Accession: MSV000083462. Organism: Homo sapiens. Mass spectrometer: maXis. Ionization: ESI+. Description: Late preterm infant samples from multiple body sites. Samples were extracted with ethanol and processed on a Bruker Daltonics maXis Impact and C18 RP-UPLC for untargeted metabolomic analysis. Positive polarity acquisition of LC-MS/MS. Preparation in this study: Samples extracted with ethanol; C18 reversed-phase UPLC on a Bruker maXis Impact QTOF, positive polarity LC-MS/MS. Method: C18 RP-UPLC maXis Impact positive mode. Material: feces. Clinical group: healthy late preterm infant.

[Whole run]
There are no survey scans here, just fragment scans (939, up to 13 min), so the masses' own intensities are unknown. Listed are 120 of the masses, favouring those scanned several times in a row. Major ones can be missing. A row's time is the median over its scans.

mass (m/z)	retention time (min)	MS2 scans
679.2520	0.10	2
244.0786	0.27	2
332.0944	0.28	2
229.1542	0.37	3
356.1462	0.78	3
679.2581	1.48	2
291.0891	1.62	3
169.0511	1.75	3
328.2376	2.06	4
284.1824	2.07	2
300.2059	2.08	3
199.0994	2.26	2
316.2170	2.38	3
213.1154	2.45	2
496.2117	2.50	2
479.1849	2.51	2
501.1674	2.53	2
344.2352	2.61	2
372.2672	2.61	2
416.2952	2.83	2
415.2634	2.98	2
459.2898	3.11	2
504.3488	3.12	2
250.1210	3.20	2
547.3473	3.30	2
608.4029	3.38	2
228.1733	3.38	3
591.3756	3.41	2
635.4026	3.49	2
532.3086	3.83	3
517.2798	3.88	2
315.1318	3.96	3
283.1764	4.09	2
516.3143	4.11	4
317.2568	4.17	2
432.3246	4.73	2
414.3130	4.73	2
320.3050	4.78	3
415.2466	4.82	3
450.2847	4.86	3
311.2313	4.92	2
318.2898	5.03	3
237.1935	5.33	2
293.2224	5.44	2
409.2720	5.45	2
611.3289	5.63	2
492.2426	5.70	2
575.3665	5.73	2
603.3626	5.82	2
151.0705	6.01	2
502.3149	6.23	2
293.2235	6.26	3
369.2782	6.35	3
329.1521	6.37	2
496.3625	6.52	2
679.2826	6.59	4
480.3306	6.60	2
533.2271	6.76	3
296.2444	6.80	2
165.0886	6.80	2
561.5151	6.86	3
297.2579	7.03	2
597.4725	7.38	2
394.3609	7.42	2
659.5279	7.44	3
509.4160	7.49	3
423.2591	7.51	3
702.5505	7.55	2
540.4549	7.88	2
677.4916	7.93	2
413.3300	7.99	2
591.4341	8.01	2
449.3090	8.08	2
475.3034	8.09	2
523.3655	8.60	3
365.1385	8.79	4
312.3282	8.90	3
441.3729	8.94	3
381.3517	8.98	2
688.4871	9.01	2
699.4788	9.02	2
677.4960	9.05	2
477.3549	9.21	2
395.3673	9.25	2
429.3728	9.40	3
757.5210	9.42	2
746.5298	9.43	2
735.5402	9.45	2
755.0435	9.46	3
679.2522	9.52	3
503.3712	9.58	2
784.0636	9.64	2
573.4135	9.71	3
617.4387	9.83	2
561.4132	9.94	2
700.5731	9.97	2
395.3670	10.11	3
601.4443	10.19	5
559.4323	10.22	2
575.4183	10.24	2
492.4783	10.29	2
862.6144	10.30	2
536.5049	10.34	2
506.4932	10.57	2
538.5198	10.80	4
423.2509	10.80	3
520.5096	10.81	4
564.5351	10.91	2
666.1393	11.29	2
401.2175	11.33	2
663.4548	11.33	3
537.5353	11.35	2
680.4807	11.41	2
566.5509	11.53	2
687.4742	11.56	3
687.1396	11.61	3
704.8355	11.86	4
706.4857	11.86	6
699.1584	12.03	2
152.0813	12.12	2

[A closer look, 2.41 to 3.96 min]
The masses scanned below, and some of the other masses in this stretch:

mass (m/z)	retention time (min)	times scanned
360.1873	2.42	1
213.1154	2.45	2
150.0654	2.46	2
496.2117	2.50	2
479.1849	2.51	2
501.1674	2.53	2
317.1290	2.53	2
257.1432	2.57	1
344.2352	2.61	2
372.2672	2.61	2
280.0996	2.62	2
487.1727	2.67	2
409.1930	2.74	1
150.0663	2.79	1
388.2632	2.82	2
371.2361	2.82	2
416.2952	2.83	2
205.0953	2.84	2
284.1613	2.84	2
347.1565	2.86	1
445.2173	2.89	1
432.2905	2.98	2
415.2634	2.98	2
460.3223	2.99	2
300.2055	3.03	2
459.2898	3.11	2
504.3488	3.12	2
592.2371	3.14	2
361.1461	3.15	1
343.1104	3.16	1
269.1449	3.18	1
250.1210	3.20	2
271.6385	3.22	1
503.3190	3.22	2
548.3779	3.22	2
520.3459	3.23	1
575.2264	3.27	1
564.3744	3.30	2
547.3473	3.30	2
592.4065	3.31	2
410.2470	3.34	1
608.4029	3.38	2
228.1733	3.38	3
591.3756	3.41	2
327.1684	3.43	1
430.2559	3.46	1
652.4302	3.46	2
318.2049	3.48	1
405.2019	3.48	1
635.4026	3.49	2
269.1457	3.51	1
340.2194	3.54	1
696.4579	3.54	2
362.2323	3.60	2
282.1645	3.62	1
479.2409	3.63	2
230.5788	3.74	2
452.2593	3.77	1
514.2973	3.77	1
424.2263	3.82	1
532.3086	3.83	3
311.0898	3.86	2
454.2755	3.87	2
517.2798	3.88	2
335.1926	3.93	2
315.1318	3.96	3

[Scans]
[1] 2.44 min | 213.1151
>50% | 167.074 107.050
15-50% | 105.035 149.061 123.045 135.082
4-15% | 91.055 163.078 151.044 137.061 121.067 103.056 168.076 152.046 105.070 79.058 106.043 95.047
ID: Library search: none. No formula scored well. Losses from the precursor: C2H6O to 167.074. By mass alone: 105.070 C8H9+, 91.055 C7H7+.

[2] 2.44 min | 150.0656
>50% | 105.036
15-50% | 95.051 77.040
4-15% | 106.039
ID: Ion C7H8N3O+, likely [M+H]+ of C7H7N3O; structure open. Some main peaks are unassigned, so the spectrum may be mixed.

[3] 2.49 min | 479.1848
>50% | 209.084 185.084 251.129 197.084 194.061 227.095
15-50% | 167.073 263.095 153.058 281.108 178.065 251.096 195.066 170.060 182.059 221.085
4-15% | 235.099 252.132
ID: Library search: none. Ranked ion formulas (unconfirmed): C23H31N2O7S+, score 0.11.

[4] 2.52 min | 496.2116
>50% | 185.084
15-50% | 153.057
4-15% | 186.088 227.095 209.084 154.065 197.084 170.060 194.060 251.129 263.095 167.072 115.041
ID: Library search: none. Ranked ion formulas (unconfirmed): C31H30NO5+, score 0.45.

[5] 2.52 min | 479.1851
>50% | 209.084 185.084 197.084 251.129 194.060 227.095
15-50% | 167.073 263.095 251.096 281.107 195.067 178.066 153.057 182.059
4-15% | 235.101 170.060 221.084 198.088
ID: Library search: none. Ranked ion formulas (unconfirmed): C23H31N2O7S+, score 0.08.

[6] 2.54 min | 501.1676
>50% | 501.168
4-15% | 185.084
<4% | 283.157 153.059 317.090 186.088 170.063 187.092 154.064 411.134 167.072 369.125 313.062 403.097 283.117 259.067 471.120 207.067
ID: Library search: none. No formula scored well. Losses from the precursor: C5H8O4 to 369.125.

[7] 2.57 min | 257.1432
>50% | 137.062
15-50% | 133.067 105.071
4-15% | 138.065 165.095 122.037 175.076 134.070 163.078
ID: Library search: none. Ranked ion formulas (unconfirmed): C11H21N4OS+, score 0.08.

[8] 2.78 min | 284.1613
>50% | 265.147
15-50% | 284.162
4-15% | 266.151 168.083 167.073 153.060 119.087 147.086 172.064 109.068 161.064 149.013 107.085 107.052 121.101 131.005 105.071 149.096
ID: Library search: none. No formula scored well. By mass alone: 121.101 C9H13+, 107.085 C8H11+.

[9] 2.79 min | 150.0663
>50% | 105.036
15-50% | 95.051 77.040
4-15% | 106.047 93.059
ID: Ion formula probably C7H8N3O+. This scan alone may not settle the call. Some main peaks are unassigned, so the spectrum may be mixed.

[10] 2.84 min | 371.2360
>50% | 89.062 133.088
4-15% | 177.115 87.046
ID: The ion is C19H35N2O3S+. May be an in-source fragment. Some main peaks are unassigned, so the spectrum may be mixed.

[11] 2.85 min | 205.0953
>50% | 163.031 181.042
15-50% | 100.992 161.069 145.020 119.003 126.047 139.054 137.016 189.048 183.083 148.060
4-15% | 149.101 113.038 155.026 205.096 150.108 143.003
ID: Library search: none. No formula scored well. By mass alone: 113.038 C9H5+.

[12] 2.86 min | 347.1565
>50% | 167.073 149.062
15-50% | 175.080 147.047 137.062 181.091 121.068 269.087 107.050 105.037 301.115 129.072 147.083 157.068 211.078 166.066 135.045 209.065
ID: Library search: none. No formula scored well. Losses from the precursor: C2H6O to 301.115. By mass alone: 107.050 C7H7O+.

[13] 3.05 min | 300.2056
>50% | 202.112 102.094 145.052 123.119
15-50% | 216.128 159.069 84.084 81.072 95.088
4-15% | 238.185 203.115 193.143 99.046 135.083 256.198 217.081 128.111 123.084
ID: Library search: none. No formula scored well.

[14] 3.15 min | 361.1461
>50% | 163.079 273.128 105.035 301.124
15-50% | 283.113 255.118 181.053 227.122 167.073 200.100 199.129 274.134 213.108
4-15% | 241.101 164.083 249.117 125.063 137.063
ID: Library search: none. No formula scored well. Losses from the precursor: C2H4O2 to 301.124.

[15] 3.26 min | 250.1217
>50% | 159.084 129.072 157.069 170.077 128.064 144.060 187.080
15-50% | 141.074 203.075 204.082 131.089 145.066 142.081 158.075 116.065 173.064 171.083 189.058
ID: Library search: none. Ranked ion formulas (unconfirmed): C9H20N3O3S+, score 0.14.

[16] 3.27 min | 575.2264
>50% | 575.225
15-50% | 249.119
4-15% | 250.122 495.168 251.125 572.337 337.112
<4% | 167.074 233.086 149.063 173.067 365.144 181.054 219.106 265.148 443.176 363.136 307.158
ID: Ion formula probably C31H36NaO9+. This scan alone may not settle the call.

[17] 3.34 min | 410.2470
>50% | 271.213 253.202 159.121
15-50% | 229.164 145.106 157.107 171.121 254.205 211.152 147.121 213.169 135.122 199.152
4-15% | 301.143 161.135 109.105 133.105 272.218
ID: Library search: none. Ranked ion formulas (unconfirmed): C21H36N3O3S+, score 0.09.

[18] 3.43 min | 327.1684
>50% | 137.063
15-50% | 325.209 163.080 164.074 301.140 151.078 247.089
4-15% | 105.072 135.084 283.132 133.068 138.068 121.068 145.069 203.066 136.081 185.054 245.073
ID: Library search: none. No formula scored well.

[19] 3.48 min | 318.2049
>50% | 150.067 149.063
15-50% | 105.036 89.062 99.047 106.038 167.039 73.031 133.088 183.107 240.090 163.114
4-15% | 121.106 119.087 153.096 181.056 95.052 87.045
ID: The ion is C19H28NO3+. Some main peaks are unassigned, so the spectrum may be mixed.

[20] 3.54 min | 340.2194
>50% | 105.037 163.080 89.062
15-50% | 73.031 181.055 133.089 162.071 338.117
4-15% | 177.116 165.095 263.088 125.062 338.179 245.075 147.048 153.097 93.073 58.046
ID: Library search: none. No formula scored well.

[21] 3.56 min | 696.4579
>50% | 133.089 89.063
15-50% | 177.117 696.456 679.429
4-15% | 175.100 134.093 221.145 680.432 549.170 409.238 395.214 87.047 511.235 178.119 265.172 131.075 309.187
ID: Ion formula probably C34H66NO13+. This spectrum alone may not be enough to confirm it.

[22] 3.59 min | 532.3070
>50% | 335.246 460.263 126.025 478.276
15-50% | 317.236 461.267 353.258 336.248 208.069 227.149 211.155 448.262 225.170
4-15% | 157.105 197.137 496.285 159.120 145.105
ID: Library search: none. No formula scored well. Losses from the precursor: 2 H2O to 496.285, 3 H2O to 478.276.

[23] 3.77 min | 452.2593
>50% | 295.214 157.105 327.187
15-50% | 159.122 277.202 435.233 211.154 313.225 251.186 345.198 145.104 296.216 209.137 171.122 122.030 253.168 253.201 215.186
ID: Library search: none. No formula scored well. Losses from the precursor: NH3 to 435.233.

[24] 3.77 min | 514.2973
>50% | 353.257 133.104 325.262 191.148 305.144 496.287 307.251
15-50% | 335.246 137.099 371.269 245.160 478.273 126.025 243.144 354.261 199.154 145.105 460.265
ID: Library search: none. No formula scored well. Losses from the precursor: H2O to 496.287, 2 H2O to 478.273, 3 H2O to 460.265.

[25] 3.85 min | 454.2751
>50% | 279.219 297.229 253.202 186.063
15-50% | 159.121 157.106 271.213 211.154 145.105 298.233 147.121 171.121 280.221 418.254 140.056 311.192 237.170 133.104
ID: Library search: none. Ranked ion formulas (unconfirmed): C23H40N3O4S+, score 0.10. Losses from the precursor: 2 H2O to 418.254.

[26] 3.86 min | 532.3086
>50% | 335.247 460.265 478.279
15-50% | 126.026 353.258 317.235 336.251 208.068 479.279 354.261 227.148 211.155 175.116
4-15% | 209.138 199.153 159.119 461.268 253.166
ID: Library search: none. No formula scored well.

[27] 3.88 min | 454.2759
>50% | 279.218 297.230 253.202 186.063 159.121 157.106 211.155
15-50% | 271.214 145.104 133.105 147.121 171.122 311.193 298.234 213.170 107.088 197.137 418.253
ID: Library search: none. No formula scored well. Losses from the precursor: 2 H2O to 418.253.

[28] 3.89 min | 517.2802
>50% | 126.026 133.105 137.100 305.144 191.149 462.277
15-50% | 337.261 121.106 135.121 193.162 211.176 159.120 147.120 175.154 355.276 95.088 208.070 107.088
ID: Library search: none. No formula scored well.

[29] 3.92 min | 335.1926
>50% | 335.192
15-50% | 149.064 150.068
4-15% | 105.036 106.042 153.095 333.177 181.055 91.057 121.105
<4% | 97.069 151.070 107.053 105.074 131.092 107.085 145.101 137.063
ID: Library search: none. No formula scored well. By mass alone: 107.085 C8H11+.

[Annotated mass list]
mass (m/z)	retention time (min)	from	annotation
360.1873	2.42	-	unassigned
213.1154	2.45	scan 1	unassigned
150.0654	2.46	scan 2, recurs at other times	probably C7H7N3O [M+H]+ (the spectrum may be mixed) (perhaps background, or a peak's tail)
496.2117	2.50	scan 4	unassigned
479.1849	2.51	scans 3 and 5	unassigned
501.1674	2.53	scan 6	unassigned
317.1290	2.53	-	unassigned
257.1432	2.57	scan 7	unassigned
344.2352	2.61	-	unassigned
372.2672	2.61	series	probably a PEG-type polymer or detergent, in a series 44.026 Da apart in neutral mass
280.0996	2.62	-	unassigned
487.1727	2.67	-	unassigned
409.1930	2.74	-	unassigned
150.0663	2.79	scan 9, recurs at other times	tentatively C7H8N3O+ (the spectrum may be mixed) (perhaps background, or a peak's tail)
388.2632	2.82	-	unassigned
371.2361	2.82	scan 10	probably C19H35N2O3S+ (the spectrum may be mixed)
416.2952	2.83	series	probably a PEG-type polymer or detergent, in a series 44.026 Da apart in neutral mass
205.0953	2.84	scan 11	unassigned
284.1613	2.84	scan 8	unassigned
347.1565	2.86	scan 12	unassigned
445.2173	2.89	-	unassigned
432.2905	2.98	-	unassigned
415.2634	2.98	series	probably a PEG-type polymer or detergent, in a series 44.026 Da apart in neutral mass
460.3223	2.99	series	probably a PEG-type polymer or detergent, in a series 44.026 Da apart in neutral mass
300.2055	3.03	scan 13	unassigned
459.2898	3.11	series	probably a PEG-type polymer or detergent, in a series 44.026 Da apart in neutral mass
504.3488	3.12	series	probably a PEG-type polymer or detergent, in a series 44.026 Da apart in neutral mass
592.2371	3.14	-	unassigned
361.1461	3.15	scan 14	unassigned
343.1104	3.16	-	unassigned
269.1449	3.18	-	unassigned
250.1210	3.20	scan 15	unassigned
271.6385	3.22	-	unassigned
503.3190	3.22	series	probably a PEG-type polymer or detergent, in a series 44.026 Da apart in neutral mass
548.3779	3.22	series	probably a PEG-type polymer or detergent, in a series 44.026 Da apart in neutral mass
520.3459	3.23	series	probably a PEG-type polymer or detergent, in a series 44.026 Da apart in neutral mass
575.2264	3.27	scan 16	tentatively C31H36NaO9+
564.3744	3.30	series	probably a PEG-type polymer or detergent, in a series 44.026 Da apart in neutral mass
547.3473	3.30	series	probably a PEG-type polymer or detergent, in a series 44.026 Da apart in neutral mass
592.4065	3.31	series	probably a PEG-type polymer or detergent, in a series 44.026 Da apart in neutral mass
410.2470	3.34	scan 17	unassigned
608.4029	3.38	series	probably a PEG-type polymer or detergent, in a series 44.026 Da apart in neutral mass
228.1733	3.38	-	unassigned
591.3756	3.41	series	probably a PEG-type polymer or detergent, in a series 44.026 Da apart in neutral mass
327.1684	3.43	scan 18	unassigned
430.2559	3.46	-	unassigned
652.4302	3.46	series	probably a PEG-type polymer or detergent, in a series 44.026 Da apart in neutral mass
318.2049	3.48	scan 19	probably C19H28NO3+ (the spectrum may be mixed)
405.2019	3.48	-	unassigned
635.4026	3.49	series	probably a PEG-type polymer or detergent, in a series 44.026 Da apart in neutral mass
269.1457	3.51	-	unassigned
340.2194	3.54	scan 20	unassigned
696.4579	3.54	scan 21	tentatively C34H66NO13+, in a PEG-type series, so probably a contaminant
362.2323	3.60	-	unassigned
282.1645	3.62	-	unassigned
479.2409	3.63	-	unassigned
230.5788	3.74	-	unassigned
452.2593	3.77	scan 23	unassigned
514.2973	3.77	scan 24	unassigned
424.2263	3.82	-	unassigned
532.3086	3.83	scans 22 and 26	unassigned
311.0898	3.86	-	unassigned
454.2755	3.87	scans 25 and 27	unassigned
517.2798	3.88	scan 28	unassigned
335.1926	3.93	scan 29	unassigned
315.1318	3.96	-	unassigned